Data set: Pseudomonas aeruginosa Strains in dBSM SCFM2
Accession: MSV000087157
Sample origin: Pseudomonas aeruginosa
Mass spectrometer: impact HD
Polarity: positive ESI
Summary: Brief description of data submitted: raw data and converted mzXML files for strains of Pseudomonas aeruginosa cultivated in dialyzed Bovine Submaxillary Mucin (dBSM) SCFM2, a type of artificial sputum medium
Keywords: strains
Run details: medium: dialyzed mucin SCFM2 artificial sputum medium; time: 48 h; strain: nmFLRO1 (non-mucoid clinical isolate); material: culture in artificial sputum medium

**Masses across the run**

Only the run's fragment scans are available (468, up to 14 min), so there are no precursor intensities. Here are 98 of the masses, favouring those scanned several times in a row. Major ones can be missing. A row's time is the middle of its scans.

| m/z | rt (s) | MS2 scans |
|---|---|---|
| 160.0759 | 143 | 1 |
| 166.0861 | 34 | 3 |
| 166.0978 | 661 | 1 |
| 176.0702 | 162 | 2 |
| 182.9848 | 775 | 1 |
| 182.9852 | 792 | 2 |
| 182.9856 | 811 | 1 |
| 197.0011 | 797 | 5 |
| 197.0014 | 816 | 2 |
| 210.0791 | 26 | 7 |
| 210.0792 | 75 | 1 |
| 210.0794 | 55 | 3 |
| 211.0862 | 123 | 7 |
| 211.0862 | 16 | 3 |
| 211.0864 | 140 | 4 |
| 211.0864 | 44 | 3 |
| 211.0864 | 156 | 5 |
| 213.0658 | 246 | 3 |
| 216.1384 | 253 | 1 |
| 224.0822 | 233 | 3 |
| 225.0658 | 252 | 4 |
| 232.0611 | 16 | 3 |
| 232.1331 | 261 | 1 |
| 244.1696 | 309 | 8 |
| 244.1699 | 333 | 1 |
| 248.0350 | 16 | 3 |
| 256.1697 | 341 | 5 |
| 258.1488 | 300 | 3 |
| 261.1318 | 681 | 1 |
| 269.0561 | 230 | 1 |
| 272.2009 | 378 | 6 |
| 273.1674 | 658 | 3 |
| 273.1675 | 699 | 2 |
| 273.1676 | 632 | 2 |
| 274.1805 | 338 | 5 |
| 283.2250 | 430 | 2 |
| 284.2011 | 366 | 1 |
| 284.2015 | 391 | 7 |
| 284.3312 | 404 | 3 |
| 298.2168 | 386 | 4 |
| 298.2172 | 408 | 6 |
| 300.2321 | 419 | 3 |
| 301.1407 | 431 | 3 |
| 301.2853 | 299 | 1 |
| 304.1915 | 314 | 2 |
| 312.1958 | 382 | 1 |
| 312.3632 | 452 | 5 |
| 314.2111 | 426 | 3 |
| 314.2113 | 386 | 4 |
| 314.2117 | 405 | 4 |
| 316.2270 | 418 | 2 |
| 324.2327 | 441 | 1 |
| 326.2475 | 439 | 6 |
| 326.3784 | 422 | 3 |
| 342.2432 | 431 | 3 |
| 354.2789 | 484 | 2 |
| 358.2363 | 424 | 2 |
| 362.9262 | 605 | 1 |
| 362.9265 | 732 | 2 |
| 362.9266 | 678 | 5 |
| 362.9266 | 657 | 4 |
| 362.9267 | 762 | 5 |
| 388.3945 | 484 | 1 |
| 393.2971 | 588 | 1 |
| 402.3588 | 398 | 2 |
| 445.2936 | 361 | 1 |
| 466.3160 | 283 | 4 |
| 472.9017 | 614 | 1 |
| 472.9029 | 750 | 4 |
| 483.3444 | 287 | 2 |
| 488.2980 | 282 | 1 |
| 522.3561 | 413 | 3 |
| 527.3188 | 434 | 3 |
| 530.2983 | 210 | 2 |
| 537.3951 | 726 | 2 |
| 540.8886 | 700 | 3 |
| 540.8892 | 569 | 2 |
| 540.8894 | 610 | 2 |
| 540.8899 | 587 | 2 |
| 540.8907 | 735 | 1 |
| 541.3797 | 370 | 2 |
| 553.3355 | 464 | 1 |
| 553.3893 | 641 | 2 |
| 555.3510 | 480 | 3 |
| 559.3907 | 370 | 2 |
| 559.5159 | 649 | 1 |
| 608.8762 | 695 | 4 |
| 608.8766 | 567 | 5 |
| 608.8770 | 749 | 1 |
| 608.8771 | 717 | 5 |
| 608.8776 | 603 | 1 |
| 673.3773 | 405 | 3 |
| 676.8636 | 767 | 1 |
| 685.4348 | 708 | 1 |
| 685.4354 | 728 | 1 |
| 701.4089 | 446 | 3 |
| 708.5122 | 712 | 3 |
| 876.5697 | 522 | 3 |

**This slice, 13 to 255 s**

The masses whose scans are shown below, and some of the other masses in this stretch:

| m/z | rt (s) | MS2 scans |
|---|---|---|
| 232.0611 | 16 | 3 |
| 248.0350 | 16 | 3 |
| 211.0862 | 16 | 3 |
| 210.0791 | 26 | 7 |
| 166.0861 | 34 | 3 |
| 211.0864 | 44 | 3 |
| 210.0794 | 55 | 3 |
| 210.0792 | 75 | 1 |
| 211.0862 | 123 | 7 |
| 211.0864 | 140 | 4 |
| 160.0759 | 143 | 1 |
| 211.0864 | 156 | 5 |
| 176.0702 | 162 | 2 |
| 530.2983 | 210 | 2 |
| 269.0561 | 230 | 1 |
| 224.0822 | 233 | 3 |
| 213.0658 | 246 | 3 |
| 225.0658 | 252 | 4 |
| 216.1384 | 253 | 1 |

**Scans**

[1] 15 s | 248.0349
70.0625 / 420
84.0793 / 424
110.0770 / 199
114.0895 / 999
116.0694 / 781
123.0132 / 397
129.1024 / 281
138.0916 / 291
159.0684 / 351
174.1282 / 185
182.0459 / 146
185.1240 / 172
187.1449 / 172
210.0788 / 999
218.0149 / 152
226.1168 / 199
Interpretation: Ion formula probably C7H15KNO4S+. Another ion of the same compound would help confirm this.

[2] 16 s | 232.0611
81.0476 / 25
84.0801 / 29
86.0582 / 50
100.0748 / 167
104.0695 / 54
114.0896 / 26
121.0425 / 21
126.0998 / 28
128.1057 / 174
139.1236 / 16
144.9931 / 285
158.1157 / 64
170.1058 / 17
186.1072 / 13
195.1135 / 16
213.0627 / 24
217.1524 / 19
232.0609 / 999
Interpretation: Likely 3[N-Morpholino]propane sulfonic acid, O=S(=O)(O)CCCN1CCOCC1 (C7H15NO4S, [M+Na]+). A better scan would help confirm this. Confidence 0.87.
Chance of each structure for C7H15NO4S [M+Na]+: 3[N-Morpholino]propane sulfonic acid, O=S(=O)(O)CCCN1CCOCC1, p=0.87; other, p=0.13

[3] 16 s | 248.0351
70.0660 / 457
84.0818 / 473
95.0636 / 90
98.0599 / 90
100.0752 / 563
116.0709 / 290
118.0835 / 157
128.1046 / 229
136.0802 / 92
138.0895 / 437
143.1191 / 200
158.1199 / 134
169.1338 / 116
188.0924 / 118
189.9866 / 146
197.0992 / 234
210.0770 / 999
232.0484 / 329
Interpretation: Comes out with scan 2, and together they fit one molecule, C7H15NO4S, as [M+Na]+ there and [M+K]+ here. Without that clue: By mass alone: 116.0709 C5H10NO2+, 100.0752 C5H10NO+, 98.0599 C5H8NO+.

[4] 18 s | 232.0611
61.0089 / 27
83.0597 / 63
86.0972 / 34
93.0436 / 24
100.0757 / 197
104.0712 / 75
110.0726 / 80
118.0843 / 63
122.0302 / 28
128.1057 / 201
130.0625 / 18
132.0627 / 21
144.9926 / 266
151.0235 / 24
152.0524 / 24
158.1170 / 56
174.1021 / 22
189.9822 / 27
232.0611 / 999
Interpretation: Likely 3[N-Morpholino]propane sulfonic acid, O=S(=O)(O)CCCN1CCOCC1 (C7H15NO4S, [M+Na]+). A better scan would help confirm this. Confidence 0.87.
Chance of each structure for C7H15NO4S [M+Na]+: 3[N-Morpholino]propane sulfonic acid, O=S(=O)(O)CCCN1CCOCC1, p=0.87; other, p=0.13

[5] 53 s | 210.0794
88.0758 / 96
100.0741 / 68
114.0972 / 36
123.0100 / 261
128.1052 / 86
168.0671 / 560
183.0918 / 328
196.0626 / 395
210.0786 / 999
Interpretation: Composition C7H16NO4S+; not identified further. A better scan would help confirm this.

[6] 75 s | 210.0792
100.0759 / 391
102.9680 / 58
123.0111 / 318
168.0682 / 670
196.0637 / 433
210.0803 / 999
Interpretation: Tentative formulas, best first: C7H16NO4S+ 0.79. Mass differences fit C2H2O to 168.0682. By mass alone: 100.0759 C5H10NO+.

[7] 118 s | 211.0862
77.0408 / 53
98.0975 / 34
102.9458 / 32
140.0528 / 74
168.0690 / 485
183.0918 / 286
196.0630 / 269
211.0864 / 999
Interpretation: Composition C13H11N2O+; not identified further. A better scan would help confirm this.

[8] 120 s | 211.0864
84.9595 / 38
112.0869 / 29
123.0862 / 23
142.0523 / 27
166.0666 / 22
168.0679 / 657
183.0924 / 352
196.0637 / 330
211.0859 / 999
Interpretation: Composition C13H11N2O+; not identified further. A better scan would help confirm this.

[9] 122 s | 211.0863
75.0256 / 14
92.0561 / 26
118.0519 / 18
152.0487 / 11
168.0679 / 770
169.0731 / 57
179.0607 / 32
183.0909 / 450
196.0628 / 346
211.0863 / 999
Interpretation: Tentatively Pyocyanin, C[n+]1c2ccccc2nc2c([O-])cccc21 (C13H10N2O, [M+H]+). Confidence 0.61. Class: Diazanaphthalenes.
Chance of each structure for C13H10N2O [M+H]+: Pyocyanin, C[n+]1c2ccccc2nc2c([O-])cccc21, p=0.61; other, p=0.39

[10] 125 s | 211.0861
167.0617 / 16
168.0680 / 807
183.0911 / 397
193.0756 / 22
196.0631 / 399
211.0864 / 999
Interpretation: Tentatively Pyocyanin, C[n+]1c2ccccc2nc2c([O-])cccc21 (C13H10N2O, [M+H]+). Confidence 0.62. Class: Diazanaphthalenes.
Chance of each structure for C13H10N2O [M+H]+: Pyocyanin, C[n+]1c2ccccc2nc2c([O-])cccc21, p=0.62; other, p=0.38

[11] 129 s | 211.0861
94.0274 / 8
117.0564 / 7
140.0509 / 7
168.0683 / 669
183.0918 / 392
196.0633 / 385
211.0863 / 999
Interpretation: Tentatively Pyocyanin, C[n+]1c2ccccc2nc2c([O-])cccc21 (C13H10N2O, [M+H]+). Confidence 0.61. Class: Diazanaphthalenes.
Chance of each structure for C13H10N2O [M+H]+: Pyocyanin, C[n+]1c2ccccc2nc2c([O-])cccc21, p=0.61; other, p=0.39

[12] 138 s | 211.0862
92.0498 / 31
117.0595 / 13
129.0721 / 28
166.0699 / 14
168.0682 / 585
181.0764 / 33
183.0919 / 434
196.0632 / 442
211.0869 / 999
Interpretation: Tentatively Pyocyanin, C[n+]1c2ccccc2nc2c([O-])cccc21 (C13H10N2O, [M+H]+). Confidence 0.61. Class: Diazanaphthalenes.
Chance of each structure for C13H10N2O [M+H]+: Pyocyanin, C[n+]1c2ccccc2nc2c([O-])cccc21, p=0.61; other, p=0.39

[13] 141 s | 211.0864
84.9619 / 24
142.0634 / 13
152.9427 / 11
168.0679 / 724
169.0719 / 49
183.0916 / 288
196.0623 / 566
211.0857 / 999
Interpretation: Tentatively Pyocyanin, C[n+]1c2ccccc2nc2c([O-])cccc21 (C13H10N2O, [M+H]+). Confidence 0.62. Class: Diazanaphthalenes.
Chance of each structure for C13H10N2O [M+H]+: Pyocyanin, C[n+]1c2ccccc2nc2c([O-])cccc21, p=0.62; other, p=0.38

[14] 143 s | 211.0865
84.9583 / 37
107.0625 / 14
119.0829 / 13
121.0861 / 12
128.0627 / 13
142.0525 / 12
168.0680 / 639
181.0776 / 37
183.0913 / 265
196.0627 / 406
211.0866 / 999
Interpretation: Tentatively Pyocyanin, C[n+]1c2ccccc2nc2c([O-])cccc21 (C13H10N2O, [M+H]+). Confidence 0.61. Class: Diazanaphthalenes.
Chance of each structure for C13H10N2O [M+H]+: Pyocyanin, C[n+]1c2ccccc2nc2c([O-])cccc21, p=0.61; other, p=0.39

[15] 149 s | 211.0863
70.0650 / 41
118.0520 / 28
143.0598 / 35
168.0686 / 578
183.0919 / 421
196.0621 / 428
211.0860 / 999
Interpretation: Composition C13H11N2O+; not identified further. A better scan would help confirm this. Confidence 0.98.

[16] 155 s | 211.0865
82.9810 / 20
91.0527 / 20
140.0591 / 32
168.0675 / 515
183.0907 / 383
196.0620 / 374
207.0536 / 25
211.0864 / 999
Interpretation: Tentatively Pyocyanin, C[n+]1c2ccccc2nc2c([O-])cccc21 (C13H10N2O, [M+H]+). Confidence 0.61. Class: Diazanaphthalenes.
Chance of each structure for C13H10N2O [M+H]+: Pyocyanin, C[n+]1c2ccccc2nc2c([O-])cccc21, p=0.61; other, p=0.39

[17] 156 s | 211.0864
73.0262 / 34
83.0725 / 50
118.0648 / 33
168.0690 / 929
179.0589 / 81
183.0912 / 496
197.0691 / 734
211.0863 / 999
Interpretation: Composition C13H11N2O+; not identified further. A better scan would help confirm this.

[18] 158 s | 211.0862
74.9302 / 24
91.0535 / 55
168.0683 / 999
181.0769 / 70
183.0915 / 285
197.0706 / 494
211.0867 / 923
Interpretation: [M+H]+ of C13H10N2O; probably Pyocyanin, C[n+]1c2ccccc2nc2c([O-])cccc21 or a near isomer. Confidence 0.72. Class: Diazanaphthalenes.
Chance of each structure for C13H10N2O [M+H]+: Pyocyanin, C[n+]1c2ccccc2nc2c([O-])cccc21, p=0.41; other, p=0.59

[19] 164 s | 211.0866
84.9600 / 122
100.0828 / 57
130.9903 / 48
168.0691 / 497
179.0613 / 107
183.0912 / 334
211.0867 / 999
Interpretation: Composition C13H11N2O+; not identified further. A better scan would help confirm this.

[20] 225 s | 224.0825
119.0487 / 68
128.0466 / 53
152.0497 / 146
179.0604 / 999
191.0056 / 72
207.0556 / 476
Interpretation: Tentatively phenazine-1-carboxamide, NC(=O)c1cccc2nc3ccccc3nc12 (C13H9N3O, [M+H]+). A better scan would help confirm this. Confidence 0.53.
Chance of each structure for C13H9N3O [M+H]+: phenazine-1-carboxamide, NC(=O)c1cccc2nc3ccccc3nc12, p=0.53; other, p=0.47

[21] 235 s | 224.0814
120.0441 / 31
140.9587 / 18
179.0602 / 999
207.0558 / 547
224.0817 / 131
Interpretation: C13H10N3O+; most likely C13H9N3O as [M+H]+. No structure assigned. Confidence 0.72.
Chance of each structure for C13H9N3O [M+H]+: phenazine-1-carboxamide, NC(=O)c1cccc2nc3ccccc3nc12, p=0.19; other, p=0.81

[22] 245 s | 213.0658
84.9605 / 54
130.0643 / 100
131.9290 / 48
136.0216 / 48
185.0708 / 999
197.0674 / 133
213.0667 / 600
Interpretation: Tentative formulas, best first: C12H9N2O2+ 0.75. The first would be C12H8N2O2 as [M+H]+. Mass differences fit CO to 185.0708. By mass alone: 130.0643 C9H8N+.

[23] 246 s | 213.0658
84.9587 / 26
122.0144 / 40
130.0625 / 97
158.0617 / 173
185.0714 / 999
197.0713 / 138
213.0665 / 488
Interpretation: Composition C12H9N2O2+; not identified further. A better scan would help confirm this.

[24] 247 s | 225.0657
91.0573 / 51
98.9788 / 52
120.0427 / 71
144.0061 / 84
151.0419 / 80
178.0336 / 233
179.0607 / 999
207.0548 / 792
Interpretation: Ion formula probably C13H9N2O2+. A better scan would help confirm this.

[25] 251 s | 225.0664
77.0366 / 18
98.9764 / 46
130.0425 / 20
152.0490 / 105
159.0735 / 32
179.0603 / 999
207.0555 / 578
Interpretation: Tentatively phenazine-1-carboxylic acid, O=C(O)c1cccc2nc3ccccc3nc12 or a related isomer (C13H8N2O2, [M+H]+). A better scan would help confirm this. Confidence 0.55.
Chance of each structure for C13H8N2O2 [M+H]+: phenazine-1-carboxylic acid, O=C(O)c1cccc2nc3ccccc3nc12, p=0.27; other, p=0.73

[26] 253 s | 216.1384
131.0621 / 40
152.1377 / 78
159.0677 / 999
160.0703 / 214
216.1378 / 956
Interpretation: Tentatively Pseudane V, CCCCCc1cc(=O)c2ccccc2[nH]1 (C14H17NO, [M+H]+). Confidence 0.65. Class: Quinolines and derivatives.
Chance of each structure for C14H17NO [M+H]+: Pseudane V, CCCCCc1cc(=O)c2ccccc2[nH]1, p=0.65; 2-isopentylquinoline-4-one, CC(C)CCc1cc(=O)c2ccccc2[nH]1, p=0.12; other, p=0.23

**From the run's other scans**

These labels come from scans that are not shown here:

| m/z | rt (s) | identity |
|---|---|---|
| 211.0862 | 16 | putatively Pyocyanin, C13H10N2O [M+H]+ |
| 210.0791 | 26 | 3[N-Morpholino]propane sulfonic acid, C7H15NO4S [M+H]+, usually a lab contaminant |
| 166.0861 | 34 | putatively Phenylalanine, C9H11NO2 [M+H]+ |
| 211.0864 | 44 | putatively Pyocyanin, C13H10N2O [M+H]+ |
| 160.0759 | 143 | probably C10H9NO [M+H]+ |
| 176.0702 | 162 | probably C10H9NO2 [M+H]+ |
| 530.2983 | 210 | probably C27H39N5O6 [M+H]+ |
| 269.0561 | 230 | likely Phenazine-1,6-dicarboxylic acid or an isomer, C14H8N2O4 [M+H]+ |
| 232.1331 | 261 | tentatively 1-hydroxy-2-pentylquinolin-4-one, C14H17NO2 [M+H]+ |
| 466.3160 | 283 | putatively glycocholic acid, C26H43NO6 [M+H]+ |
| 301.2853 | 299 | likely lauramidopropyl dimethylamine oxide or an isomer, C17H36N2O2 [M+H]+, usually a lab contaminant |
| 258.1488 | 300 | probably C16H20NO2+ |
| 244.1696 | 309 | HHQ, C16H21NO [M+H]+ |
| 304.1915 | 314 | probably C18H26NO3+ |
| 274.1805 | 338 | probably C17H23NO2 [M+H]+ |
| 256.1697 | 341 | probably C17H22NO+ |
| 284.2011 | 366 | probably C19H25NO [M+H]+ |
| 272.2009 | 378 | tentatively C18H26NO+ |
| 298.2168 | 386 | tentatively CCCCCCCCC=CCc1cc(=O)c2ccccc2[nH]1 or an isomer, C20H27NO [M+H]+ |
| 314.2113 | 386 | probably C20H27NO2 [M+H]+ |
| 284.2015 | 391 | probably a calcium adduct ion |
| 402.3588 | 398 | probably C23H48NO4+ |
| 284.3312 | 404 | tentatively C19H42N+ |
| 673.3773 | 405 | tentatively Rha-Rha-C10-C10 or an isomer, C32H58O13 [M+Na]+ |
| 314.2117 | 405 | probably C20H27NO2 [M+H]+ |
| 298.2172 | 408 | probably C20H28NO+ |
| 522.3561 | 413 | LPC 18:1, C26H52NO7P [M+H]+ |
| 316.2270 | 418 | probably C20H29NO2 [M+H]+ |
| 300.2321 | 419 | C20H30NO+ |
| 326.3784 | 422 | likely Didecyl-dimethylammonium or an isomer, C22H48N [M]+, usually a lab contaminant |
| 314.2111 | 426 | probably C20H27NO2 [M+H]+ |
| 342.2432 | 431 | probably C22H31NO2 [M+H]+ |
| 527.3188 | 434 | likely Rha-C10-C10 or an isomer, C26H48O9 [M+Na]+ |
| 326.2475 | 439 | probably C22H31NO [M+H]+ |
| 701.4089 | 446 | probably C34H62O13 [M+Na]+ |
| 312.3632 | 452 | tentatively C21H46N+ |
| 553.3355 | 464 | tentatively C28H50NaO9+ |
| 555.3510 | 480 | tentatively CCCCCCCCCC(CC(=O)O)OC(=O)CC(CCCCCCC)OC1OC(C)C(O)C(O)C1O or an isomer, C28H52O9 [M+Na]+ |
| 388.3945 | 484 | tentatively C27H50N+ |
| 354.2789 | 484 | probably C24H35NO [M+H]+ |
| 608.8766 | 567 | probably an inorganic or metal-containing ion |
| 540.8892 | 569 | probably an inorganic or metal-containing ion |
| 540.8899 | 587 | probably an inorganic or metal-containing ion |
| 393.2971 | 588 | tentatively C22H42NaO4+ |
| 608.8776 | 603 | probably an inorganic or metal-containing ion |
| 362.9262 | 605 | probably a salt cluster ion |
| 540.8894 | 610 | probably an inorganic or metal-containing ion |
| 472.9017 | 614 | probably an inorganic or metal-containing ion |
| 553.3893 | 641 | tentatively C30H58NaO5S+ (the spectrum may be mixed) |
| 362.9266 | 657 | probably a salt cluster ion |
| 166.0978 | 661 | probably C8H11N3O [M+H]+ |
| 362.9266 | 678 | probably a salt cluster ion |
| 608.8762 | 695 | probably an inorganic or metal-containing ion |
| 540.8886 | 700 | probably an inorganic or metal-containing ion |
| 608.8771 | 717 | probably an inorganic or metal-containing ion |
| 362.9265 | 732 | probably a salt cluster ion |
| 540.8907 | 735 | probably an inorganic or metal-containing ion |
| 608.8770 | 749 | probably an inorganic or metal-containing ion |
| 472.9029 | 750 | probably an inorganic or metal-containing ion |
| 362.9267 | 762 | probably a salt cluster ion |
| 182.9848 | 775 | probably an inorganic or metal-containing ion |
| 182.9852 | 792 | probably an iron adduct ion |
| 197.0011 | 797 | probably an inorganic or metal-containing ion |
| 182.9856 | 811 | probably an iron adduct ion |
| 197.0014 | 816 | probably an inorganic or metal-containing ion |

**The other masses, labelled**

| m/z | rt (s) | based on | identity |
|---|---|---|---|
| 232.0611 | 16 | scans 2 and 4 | likely 3[N-Morpholino]propane sulfonic acid, C7H15NO4S [M+Na]+, usually a lab contaminant |
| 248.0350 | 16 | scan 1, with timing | probably [M+K]+ of the molecule that gives 232.0611 (likely 3[N-Morpholino]propane sulfonic acid), usually a lab contaminant |
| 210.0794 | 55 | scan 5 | probably C7H16NO4S+ |
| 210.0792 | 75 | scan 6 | not assigned |
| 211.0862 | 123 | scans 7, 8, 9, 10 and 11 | tentatively Pyocyanin, C13H10N2O [M+H]+ |
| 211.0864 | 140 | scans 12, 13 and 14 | tentatively Pyocyanin, C13H10N2O [M+H]+ |
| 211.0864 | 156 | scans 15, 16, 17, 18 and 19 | likely Pyocyanin or an isomer, C13H10N2O [M+H]+ |
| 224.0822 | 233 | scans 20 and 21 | tentatively phenazine-1-carboxamide, C13H9N3O [M+H]+ |
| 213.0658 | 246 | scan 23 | probably C12H9N2O2+ |
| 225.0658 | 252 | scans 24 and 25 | tentatively phenazine-1-carboxylic acid or an isomer, C13H8N2O2 [M+H]+ |
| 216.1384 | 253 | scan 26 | tentatively Pseudane V, C14H17NO [M+H]+ |
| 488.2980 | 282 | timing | probably [M+Na]+ of the molecule that gives 466.3160 (putatively glycocholic acid) |
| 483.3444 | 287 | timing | probably [M+NH4]+ of the molecule that gives 466.3160 (putatively glycocholic acid) |
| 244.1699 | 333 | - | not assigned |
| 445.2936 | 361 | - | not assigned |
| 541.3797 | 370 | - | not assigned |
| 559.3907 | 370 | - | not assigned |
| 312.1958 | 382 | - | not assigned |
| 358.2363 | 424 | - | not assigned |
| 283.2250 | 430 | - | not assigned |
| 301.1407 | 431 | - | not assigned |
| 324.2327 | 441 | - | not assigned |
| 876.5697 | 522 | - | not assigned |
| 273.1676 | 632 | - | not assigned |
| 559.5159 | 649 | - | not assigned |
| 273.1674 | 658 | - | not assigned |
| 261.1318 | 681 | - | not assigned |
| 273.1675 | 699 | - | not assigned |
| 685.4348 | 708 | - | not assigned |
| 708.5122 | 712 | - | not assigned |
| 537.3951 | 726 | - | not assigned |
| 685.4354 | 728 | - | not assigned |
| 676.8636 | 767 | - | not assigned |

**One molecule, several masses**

- At 16 s, 2 masses probably come from one molecule, likely 3[N-Morpholino]propane sulfonic acid (C7H15NO4S), usually a lab contaminant: 232.0611 [M+Na]+ and 248.0350 [M+K]+.
- At 283 s, 3 masses probably come from one molecule, putatively glycocholic acid (C26H43NO6): 466.3160 [M+H]+, 488.2980 [M+Na]+ and 483.3444 [M+NH4]+.